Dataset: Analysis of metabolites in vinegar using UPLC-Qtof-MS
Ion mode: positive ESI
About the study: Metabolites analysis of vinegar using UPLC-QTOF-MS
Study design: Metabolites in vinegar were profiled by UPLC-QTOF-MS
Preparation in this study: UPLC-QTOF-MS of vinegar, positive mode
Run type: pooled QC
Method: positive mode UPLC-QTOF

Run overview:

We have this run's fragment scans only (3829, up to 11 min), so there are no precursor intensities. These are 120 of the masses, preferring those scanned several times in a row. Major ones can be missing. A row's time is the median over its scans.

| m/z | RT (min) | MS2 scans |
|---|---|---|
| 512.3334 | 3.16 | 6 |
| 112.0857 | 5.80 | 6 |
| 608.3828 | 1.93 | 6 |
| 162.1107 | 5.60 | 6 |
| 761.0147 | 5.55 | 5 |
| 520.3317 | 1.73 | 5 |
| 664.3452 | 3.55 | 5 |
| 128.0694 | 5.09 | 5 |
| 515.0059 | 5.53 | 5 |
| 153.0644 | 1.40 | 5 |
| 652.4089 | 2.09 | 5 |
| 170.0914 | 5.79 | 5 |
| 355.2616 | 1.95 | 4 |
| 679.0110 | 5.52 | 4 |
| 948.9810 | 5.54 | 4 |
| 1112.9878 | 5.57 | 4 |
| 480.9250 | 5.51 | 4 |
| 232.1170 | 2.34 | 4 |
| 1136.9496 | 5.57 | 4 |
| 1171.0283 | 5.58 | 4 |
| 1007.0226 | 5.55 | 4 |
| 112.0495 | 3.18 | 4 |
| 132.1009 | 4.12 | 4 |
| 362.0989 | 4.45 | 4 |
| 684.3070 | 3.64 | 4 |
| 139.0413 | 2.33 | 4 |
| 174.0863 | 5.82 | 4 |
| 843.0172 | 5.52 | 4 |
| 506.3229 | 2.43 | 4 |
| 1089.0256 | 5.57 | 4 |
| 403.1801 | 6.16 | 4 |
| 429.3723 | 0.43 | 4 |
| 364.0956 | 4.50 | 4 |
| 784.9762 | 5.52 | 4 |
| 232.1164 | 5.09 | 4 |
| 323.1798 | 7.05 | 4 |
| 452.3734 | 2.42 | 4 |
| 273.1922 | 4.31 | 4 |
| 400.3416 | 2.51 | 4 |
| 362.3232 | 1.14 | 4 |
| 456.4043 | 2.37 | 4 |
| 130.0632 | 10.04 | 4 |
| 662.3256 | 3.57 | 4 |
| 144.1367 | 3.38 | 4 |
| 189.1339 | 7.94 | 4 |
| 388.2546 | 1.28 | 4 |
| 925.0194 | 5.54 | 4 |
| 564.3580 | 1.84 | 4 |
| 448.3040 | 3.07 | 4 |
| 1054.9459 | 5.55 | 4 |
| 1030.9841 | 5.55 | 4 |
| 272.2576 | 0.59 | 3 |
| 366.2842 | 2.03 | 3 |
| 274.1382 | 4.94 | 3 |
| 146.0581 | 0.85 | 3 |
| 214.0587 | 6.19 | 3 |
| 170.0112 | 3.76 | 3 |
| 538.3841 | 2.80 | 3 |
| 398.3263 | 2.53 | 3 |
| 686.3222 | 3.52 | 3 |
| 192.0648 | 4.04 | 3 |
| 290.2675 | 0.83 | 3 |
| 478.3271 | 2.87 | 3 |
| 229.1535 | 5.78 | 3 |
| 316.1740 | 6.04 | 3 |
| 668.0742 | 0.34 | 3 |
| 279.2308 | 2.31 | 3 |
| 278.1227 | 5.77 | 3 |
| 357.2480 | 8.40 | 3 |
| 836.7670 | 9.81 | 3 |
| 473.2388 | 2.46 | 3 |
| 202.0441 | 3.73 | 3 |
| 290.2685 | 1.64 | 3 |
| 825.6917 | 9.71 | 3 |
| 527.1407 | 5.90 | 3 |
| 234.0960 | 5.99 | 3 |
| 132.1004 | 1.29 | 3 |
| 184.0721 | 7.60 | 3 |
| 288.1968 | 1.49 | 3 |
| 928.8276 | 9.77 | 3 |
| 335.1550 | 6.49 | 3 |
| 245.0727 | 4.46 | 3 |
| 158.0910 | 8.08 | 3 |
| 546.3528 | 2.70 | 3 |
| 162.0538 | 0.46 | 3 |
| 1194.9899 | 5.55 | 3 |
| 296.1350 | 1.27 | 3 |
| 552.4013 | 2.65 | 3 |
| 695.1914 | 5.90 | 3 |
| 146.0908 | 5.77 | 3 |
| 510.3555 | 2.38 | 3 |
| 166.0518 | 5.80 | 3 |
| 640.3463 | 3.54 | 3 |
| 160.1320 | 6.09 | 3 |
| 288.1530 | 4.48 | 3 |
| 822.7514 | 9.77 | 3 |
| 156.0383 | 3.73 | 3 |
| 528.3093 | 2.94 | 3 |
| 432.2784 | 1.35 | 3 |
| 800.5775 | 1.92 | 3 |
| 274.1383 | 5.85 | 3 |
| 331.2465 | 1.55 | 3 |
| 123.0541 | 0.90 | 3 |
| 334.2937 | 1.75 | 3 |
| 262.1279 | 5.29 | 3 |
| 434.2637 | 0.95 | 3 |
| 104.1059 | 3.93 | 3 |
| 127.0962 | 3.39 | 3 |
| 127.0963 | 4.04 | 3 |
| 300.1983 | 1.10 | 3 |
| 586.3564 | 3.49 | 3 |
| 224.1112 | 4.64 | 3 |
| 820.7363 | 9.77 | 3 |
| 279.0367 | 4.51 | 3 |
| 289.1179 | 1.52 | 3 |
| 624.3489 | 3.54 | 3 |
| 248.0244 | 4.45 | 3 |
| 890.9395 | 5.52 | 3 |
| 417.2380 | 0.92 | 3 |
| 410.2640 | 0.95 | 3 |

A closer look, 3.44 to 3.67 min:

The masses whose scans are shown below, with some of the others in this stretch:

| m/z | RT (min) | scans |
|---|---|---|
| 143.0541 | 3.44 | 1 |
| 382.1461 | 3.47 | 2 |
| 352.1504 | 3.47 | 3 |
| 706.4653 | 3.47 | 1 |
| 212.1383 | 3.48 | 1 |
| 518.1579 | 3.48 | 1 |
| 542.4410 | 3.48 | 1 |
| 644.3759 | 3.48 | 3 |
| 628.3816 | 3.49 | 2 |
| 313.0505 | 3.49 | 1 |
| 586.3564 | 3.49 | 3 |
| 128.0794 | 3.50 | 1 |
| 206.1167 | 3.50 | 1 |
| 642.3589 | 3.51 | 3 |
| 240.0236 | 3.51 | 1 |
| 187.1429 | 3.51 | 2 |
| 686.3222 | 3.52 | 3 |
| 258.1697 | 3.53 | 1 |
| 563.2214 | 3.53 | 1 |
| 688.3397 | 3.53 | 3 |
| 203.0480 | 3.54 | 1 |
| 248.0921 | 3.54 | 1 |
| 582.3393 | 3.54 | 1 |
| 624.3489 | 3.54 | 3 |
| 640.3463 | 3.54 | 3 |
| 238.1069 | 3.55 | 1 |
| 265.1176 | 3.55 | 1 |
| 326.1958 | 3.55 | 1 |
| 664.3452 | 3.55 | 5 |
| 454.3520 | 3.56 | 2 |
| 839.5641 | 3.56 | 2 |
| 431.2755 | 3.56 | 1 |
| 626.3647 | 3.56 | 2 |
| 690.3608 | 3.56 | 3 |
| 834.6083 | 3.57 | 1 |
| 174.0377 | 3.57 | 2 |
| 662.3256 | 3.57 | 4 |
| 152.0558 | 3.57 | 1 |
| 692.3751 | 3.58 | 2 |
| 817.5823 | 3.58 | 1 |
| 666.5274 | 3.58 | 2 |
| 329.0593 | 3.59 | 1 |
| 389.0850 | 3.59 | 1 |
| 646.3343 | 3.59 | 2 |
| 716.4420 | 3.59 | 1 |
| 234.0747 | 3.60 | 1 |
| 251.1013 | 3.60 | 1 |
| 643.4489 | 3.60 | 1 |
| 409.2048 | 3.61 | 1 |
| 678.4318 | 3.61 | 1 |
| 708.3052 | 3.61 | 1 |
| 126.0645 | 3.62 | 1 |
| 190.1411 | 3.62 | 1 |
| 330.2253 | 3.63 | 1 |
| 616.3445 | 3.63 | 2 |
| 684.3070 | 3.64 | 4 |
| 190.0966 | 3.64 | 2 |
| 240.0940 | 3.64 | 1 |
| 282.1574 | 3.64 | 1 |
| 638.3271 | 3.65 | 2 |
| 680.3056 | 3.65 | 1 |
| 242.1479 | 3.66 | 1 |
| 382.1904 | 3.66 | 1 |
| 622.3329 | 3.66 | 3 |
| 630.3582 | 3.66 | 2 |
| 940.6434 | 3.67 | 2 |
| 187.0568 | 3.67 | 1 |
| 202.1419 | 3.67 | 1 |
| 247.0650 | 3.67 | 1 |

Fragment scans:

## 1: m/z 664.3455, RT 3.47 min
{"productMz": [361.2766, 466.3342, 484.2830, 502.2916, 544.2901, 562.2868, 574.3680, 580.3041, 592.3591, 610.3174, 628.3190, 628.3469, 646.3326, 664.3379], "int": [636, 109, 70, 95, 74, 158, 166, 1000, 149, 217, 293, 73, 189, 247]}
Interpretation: Neutral losses: H2O to 646.3326, 3 H2O to 610.3174. Formula candidates: C38H50NO9+, score 0.57; C31H55NO12P+, score 0.24. If right, neutral C38H49NO9, [M+H]+. Assuming C38H50NO9+: fragment formulas: 646.3326 C38H48NO8+, 628.3190 C38H46NO7+, 610.3174 C38H44NO6+, 592.3591 C36H50NO6+, 580.3041 C37H42NO5+, 562.2868 C37H40NO4+, 544.2901 C30H42NO8+, 502.2916 C32H40NO4+, 466.3342 C30H44NO3+. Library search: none.

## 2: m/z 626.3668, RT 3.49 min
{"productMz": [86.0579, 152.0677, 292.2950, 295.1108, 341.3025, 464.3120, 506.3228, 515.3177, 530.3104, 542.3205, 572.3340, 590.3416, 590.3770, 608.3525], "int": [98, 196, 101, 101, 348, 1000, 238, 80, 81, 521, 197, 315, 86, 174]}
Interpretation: Neutral losses: H2O to 608.3525, 2 H2O to 590.3416, 3 H2O to 572.3340, C6H10O5 to 464.3120. Formula candidates: C36H52NO8+, score 0.79. Assuming C36H52NO8+: fragment formulas: 608.3525 C36H50NO7+, 590.3416 C36H48NO6+, 572.3340 C36H46NO5+, 542.3205 C35H44NO4+, 530.3104 C30H44NO7+, 515.3177 C34H43O4+, 506.3228 C32H44NO4+, 464.3120 C30H42NO3+, 341.3025 C21H41O3+, 295.1108 C22H15O+, 86.0579 C4H8NO+. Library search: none.

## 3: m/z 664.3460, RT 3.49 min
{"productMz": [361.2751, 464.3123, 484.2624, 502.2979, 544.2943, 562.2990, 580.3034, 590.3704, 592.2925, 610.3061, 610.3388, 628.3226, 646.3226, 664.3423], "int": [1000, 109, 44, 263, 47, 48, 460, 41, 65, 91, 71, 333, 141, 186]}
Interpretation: Neutral losses: 2 H2O to 628.3226, C6H10O5 to 502.2979. Formula candidates: C31H54NO14+, score 0.09. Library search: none.

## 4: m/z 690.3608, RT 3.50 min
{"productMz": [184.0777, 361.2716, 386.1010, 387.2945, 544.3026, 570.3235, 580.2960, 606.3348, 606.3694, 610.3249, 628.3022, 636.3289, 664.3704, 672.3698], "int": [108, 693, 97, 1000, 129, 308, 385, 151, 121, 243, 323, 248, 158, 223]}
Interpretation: Neutral losses: 3 H2O to 636.3289, C6H10O4 to 544.3026. Formula candidates: C40H52NO9+, score 0.09. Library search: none.

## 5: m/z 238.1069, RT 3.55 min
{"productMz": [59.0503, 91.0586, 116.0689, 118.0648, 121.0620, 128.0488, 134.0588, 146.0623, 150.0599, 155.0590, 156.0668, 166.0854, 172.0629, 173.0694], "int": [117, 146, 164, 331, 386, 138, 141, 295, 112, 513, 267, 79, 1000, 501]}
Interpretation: Fragments with one fitting formula: 116.0689 C5H10NO2+, 59.0503 C3H7O+. Formula: undetermined. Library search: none.

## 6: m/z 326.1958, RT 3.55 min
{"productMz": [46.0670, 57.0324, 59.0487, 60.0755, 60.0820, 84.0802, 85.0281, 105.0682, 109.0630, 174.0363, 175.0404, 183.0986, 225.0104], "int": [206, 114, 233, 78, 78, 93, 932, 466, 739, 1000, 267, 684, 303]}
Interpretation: Lipid: CAR 10:3;O (C17H27NO5, [M+H]+). Only the carbons, unsaturation and extra oxygens of the chain are known.
Peak formulas, by exact mass: 183.0986 C10H15O3+ | 109.0630 C7H9O+ | 105.0682 C8H9+ | 85.0281 C4H5O2+ | 84.0802 C5H10N+ | 60.0820 C3H10N+ | 59.0487 C3H7O+ | 57.0324 C3H5O+

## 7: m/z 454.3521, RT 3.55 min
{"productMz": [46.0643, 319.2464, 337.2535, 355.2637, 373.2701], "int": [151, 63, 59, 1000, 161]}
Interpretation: Tentative composition C26H48NO5+. Class: Steroids and steroid derivatives.
Structure candidates for C26H44O5 [M+NH4]+, most likely first: 0.07 CCOC1CCC2(C)C(C1)CC(O)C1C2CC(O)C2(C)C(C(C)CCC(=O)O)CCC12 | 0.06 CCOC(=O)CCC(C)C1CCC2C3C(O)CC4CC(O)CCC4(C)C3CC(O)C12C | 0.03 COC1CCC2(C)C(C1)CC(OC)C1C2CC(O)C2(C)C(C(C)CCC(=O)O)CCC12 | 0.03 CCOC1CC2CC(O)CCC2(C)C2CC(O)C3(C)C(C(C)CCC(=O)O)CCC3C12 | 0.81 none of these
Peak formulas, by exact mass: 373.2701 C24H37O3+ | 355.2637 C24H35O2+ | 337.2535 C24H33O+ | 319.2464 C17H35O5+

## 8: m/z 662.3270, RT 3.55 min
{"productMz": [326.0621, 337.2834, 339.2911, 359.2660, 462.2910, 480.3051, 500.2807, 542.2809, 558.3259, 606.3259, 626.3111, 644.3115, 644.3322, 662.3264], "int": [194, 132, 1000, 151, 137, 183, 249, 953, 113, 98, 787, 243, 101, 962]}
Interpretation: Neutral losses: 2 H2O to 626.3111, C6H10O5 to 500.2807. Formula: undetermined. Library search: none.

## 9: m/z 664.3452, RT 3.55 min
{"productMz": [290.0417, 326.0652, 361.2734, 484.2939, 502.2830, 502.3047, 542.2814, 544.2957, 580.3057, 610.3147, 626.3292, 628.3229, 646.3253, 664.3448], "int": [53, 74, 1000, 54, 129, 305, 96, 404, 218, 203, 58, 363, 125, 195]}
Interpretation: Neutral losses: 2 H2O to 628.3229, 3 H2O to 610.3147. Formula candidates: C38H50NO9+, score 0.18. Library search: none.

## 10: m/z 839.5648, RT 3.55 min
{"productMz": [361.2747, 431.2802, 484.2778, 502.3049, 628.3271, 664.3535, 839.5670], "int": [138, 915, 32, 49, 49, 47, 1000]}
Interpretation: [2M+Na]+ of C24H40O5; best candidate, uncertain: cholic acid, CC(CCC(=O)O)C1CCC2C3C(O)CC4CC(O)CCC4(C)C3CC(O)C12C. Class: Steroids and steroid derivatives. This ion alone may not settle the call.
Peak formulas, by exact mass: 839.5670 C48H80NaO10+ (precursor) | 431.2802 C26H39O5+ | 361.2747 C23H37O3+

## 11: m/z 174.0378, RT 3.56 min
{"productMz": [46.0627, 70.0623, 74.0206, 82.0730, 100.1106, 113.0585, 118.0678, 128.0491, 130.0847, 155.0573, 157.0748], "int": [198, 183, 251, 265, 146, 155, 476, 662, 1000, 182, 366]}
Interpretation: The ion is C5H5N5NaO+. This ion alone may not settle the call.

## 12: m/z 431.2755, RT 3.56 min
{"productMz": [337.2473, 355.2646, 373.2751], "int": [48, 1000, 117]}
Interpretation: Comes out with scan 10, and the two masses fit one molecule, C24H40O5, as [2M+Na]+ there and [M+Na]+ here. Tentative: cholic acid (C24H40O5, [M+Na]+), CC(CCC(=O)O)C1CCC2C3C(O)CC4CC(O)CCC4(C)C3CC(O)C12C, or a close isomer. (Lipids and lipid-like molecules > Steroids and steroid derivatives).
Peak formulas, by exact mass: 373.2751 C24H37O3+ | 355.2646 C24H35O2+

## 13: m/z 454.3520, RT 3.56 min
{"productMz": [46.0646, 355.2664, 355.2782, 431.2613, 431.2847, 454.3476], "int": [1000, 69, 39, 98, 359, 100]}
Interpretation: Tentative composition C26H48NO5+. Class: Steroids and steroid derivatives. A better scan would help confirm this.

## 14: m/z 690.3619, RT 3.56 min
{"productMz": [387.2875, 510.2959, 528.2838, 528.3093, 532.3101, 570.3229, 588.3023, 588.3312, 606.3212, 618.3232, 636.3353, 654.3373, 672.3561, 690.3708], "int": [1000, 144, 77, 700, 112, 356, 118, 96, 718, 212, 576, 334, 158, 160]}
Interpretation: Neutral losses: H2O to 672.3561, 2 H2O to 654.3373, 3 H2O to 636.3353, C6H10O5 to 528.3093. Formula candidates: C40H52NO9+, score 0.14. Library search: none.

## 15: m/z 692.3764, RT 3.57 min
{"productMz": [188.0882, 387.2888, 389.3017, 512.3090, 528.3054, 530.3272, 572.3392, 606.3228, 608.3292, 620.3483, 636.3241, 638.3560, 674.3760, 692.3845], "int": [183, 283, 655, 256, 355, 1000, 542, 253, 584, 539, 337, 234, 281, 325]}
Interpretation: Neutral losses: C6H10O5 to 530.3272, C6H12O6 to 512.3090. Formula: undetermined. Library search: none.

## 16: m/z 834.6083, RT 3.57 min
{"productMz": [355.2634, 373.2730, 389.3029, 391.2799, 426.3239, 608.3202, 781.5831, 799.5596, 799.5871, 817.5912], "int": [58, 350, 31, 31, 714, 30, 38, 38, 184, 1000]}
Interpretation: Comes out with scan 10, and together they fit one molecule, C24H40O5, as [2M+Na]+ there and [2M+NH4]+ here. The ion is then C48H84NO10+.
Peak formulas, by exact mass: 426.3239 C24H44NO5+ | 373.2730 C24H37O3+ | 355.2634 C24H35O2+

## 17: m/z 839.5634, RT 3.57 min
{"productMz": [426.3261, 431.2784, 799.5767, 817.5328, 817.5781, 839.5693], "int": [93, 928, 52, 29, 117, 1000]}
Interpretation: [2M+Na]+ of C24H40O5; best candidate, uncertain: cholic acid, CC(CCC(=O)O)C1CCC2C3C(O)CC4CC(O)CCC4(C)C3CC(O)C12C. Class: Steroids and steroid derivatives. This ion alone may not settle the call.
Peak formulas, by exact mass: 839.5693 C48H80NaO10+ (precursor) | 799.5767 C48H79O9+

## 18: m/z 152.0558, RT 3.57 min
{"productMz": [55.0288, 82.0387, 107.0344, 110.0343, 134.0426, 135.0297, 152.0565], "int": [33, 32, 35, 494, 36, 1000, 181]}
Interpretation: [M+H]+ of guanine (C5H5N5O); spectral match. N=c1nc(O)c2nc[nH]c2[nH]1. Class: Organoheterocyclic compounds > Imidazopyrimidines.
Peak formulas, by exact mass: 152.0565 C5H6N5O+ (precursor) | 135.0297 C5H3N4O+ | 110.0343 C4H4N3O+ | 107.0344 C4H3N4+ | 55.0288 C2H3N2+

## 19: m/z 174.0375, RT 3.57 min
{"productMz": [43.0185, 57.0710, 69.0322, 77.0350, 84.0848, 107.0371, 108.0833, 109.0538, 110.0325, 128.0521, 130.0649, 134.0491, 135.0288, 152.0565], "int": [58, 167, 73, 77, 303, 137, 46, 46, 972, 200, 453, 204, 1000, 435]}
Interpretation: Comes out with scan 18, and the two masses fit one molecule, C5H5N5O, as [M+H]+ there and [M+Na]+ here. So this ion is probably C5H5N5NaO+.

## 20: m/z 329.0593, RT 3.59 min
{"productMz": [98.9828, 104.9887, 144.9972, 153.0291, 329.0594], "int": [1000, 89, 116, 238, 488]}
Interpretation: Neutral losses: C6H8O6 to 153.0291. Formula candidates: C10H18O10P+, score 0.21. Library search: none.

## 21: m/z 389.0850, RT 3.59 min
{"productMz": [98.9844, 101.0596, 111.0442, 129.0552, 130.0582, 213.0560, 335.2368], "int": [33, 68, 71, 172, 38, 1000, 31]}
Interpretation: Neutral losses: C6H8O6 to 213.0560. Formula candidates: C17H17ClF3N2O3+, score 0.19. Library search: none.

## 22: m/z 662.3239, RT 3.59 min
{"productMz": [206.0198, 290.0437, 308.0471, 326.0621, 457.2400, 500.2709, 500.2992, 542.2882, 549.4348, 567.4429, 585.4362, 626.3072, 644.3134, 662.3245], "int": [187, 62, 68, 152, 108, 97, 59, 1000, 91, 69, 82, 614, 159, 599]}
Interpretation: Neutral losses: H2O to 644.3134, 2 H2O to 626.3072. Formula candidates: C38H48NO9+, score 0.28; C33H48N3O11+, score 0.27. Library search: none.

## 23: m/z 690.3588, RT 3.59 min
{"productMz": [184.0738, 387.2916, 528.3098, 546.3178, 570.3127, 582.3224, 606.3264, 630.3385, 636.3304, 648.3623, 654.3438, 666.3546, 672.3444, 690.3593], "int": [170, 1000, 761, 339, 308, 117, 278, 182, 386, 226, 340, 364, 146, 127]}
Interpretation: Neutral losses: 2 H2O to 654.3438, 3 H2O to 636.3304, C2H4O2 to 630.3385, C6H10O5 to 528.3098. Formula candidates: C33H57NO12P+, score 0.70; C40H52NO9+, score 0.26. If right, neutral C33H56NO12P, [M+H]+. Assuming C33H57NO12P+: peaks explained: 672.3444 C33H55NO11P+, 570.3127 C29H49NO8P+, 546.3178 C27H49NO8P+, 387.2916 C25H39O3+. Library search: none.

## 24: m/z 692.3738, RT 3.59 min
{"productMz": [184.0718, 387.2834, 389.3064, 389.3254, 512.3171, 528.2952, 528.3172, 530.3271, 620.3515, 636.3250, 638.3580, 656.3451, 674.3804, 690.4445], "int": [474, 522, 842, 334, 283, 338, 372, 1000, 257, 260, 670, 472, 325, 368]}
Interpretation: Neutral losses: C6H10O5 to 530.3271, C6H12O6 to 512.3171. Formula: undetermined. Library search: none.

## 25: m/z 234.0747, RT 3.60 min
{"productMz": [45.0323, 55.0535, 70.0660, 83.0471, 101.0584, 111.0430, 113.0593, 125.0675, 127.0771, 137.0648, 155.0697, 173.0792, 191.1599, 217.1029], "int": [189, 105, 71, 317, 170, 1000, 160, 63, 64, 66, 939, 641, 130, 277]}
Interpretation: Tentative composition C12H12NO4+. This ion alone may not settle the call.

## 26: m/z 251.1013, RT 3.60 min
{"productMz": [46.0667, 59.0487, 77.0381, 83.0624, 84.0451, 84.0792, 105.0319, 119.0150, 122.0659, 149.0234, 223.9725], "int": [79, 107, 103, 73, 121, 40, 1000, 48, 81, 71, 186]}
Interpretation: Ion C12H15N2O4+, likely [M+H]+ of C12H14N2O4; structure open.
Structure candidates for C12H14N2O4 [M+H]+, most likely first: 0.11 5-amino-2-benzamido-5-oxopentanoic acid, NC(=O)CCC(NC(=O)c1ccccc1)C(=O)O | 0.89 none of these
Peak formulas, by exact mass: 149.0234 C8H5O3+ | 105.0319 C7H5O+ | 84.0792 C5H10N+ | 84.0451 C4H6NO+ | 77.0381 C6H5+ | 59.0487 C3H7O+ | 46.0667 C2H8N+

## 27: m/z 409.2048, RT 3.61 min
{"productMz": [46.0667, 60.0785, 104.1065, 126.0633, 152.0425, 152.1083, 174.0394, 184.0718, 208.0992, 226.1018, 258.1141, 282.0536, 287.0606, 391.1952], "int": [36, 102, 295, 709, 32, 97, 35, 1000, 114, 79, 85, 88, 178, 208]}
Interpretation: Neutral losses: H2O to 391.1952. Fragments with one fitting formula: 104.1065 C5H14NO+. Possible markers: 104.1065 (choline). Formula candidates: C17H30N4NaO6+, score 0.09. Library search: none.

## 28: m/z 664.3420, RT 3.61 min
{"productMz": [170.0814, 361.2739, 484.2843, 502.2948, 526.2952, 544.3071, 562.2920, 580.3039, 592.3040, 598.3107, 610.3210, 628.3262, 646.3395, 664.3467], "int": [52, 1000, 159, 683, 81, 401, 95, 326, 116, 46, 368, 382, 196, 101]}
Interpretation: Neutral losses: 2 H2O to 628.3262, C6H10O5 to 502.2948, C6H12O6 to 484.2843. Formula candidates: C31H55NO12P+, score 0.12. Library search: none.

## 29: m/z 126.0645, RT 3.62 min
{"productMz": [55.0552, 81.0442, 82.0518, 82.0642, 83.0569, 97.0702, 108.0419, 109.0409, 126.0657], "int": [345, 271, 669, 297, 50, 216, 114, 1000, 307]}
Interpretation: Tentative composition C5H8N3O+.
Peak formulas, by exact mass: 126.0657 C5H8N3O+ (precursor) | 109.0409 C5H5N2O+ | 81.0442 C4H5N2+ | 55.0552 C4H7+

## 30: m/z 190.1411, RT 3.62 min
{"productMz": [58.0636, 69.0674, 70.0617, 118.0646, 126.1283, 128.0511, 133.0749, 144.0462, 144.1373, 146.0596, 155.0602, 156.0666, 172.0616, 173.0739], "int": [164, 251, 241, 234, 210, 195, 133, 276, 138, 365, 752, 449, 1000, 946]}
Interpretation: Neutral losses: CH2O2 to 144.1373. Fragments with one fitting formula: 58.0636 C3H8N+. Formula: undetermined. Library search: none.

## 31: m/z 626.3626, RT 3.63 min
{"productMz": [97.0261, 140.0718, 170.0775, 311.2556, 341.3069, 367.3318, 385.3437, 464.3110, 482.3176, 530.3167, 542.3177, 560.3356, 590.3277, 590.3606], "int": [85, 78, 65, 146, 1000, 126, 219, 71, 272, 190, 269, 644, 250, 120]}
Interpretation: Fragments with one fitting formula: 140.0718 C7H10NO2+. Formula candidates: C36H52NO8+, score 0.11. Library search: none.

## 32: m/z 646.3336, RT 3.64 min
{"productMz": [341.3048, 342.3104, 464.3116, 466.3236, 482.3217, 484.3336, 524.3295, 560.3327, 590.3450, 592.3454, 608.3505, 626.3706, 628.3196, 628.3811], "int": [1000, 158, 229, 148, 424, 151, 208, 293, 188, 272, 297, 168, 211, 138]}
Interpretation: Neutral losses: H2O to 628.3196, C3H2O3 to 560.3327. Formula: undetermined. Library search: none.

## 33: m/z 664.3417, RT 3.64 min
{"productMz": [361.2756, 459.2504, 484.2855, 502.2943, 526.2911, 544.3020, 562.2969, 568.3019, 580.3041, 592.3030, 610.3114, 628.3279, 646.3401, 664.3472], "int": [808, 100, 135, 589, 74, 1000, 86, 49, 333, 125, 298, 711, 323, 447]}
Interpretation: Neutral losses: 3 H2O to 610.3114, C6H10O5 to 502.2943. Formula candidates: C38H50NO9+, score 0.08. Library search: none.

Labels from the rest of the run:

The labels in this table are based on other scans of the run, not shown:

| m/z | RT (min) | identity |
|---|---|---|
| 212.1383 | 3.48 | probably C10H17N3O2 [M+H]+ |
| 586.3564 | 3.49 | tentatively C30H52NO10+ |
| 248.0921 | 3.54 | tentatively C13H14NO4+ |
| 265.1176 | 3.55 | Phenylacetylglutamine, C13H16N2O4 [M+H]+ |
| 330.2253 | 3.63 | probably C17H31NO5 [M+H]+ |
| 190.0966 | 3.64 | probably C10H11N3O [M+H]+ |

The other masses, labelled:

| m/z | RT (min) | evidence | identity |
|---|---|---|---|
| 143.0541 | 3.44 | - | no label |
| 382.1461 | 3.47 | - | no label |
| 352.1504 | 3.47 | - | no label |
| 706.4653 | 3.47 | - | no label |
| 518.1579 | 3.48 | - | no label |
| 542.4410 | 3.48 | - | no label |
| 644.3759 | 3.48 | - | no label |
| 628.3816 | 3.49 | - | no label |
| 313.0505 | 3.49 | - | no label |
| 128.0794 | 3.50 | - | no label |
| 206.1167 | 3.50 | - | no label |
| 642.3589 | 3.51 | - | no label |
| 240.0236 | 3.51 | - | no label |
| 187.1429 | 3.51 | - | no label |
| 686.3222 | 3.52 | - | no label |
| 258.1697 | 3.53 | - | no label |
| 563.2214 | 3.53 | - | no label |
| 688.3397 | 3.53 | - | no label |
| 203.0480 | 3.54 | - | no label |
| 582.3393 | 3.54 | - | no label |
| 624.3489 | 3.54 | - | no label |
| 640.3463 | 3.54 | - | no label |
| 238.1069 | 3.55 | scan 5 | no label |
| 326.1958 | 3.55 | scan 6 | CAR 10:3;O, C17H27NO5 [M+H]+ |
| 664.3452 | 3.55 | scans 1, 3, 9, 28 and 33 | no label |
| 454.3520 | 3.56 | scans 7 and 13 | tentatively C26H48NO5+ |
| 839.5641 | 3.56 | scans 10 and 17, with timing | probably [2M+Na]+ of the molecule that gives 431.2755 (tentatively cholic acid or an isomer) |
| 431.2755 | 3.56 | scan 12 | tentatively cholic acid or an isomer, C24H40O5 [M+Na]+ |
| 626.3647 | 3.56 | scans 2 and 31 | no label |
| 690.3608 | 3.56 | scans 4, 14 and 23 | no label |
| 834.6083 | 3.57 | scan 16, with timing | probably [2M+NH4]+ of the molecule that gives 431.2755 (tentatively cholic acid or an isomer) |
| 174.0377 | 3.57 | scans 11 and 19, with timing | probably [M+Na]+ of the molecule that gives 152.0558 (putatively guanine) |
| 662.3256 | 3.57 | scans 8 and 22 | no label |
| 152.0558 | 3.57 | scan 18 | putatively guanine, C5H5N5O [M+H]+ |
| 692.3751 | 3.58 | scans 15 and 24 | no label |
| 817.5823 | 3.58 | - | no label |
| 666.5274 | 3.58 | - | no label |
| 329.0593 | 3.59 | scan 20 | no label |
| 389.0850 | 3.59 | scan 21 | no label |
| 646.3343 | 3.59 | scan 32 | no label |
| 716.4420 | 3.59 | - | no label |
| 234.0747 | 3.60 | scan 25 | tentatively C12H12NO4+ |
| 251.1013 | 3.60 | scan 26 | probably C12H14N2O4 [M+H]+ |
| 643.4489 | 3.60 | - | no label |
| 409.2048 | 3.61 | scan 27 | no label |
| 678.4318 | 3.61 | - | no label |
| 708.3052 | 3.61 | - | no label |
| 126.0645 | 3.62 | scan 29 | tentatively C5H8N3O+ |
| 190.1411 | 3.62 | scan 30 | no label |
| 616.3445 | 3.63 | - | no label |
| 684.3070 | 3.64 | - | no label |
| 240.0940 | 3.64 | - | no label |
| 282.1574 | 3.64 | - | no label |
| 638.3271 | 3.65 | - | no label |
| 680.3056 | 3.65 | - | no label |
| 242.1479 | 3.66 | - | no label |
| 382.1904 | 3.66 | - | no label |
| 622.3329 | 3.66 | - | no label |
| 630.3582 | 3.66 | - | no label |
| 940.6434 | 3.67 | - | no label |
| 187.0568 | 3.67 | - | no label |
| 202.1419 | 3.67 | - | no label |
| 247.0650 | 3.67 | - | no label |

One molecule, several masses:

- At 3.56 min, 3 masses probably come from one molecule, tentatively cholic acid or an isomer (C24H40O5): 431.2755 [M+Na]+, 839.5641 [2M+Na]+ and 834.6083 [2M+NH4]+.
- At 3.57 min, 2 masses probably come from one molecule, putatively guanine (C5H5N5O): 152.0558 [M+H]+ and 174.0377 [M+Na]+.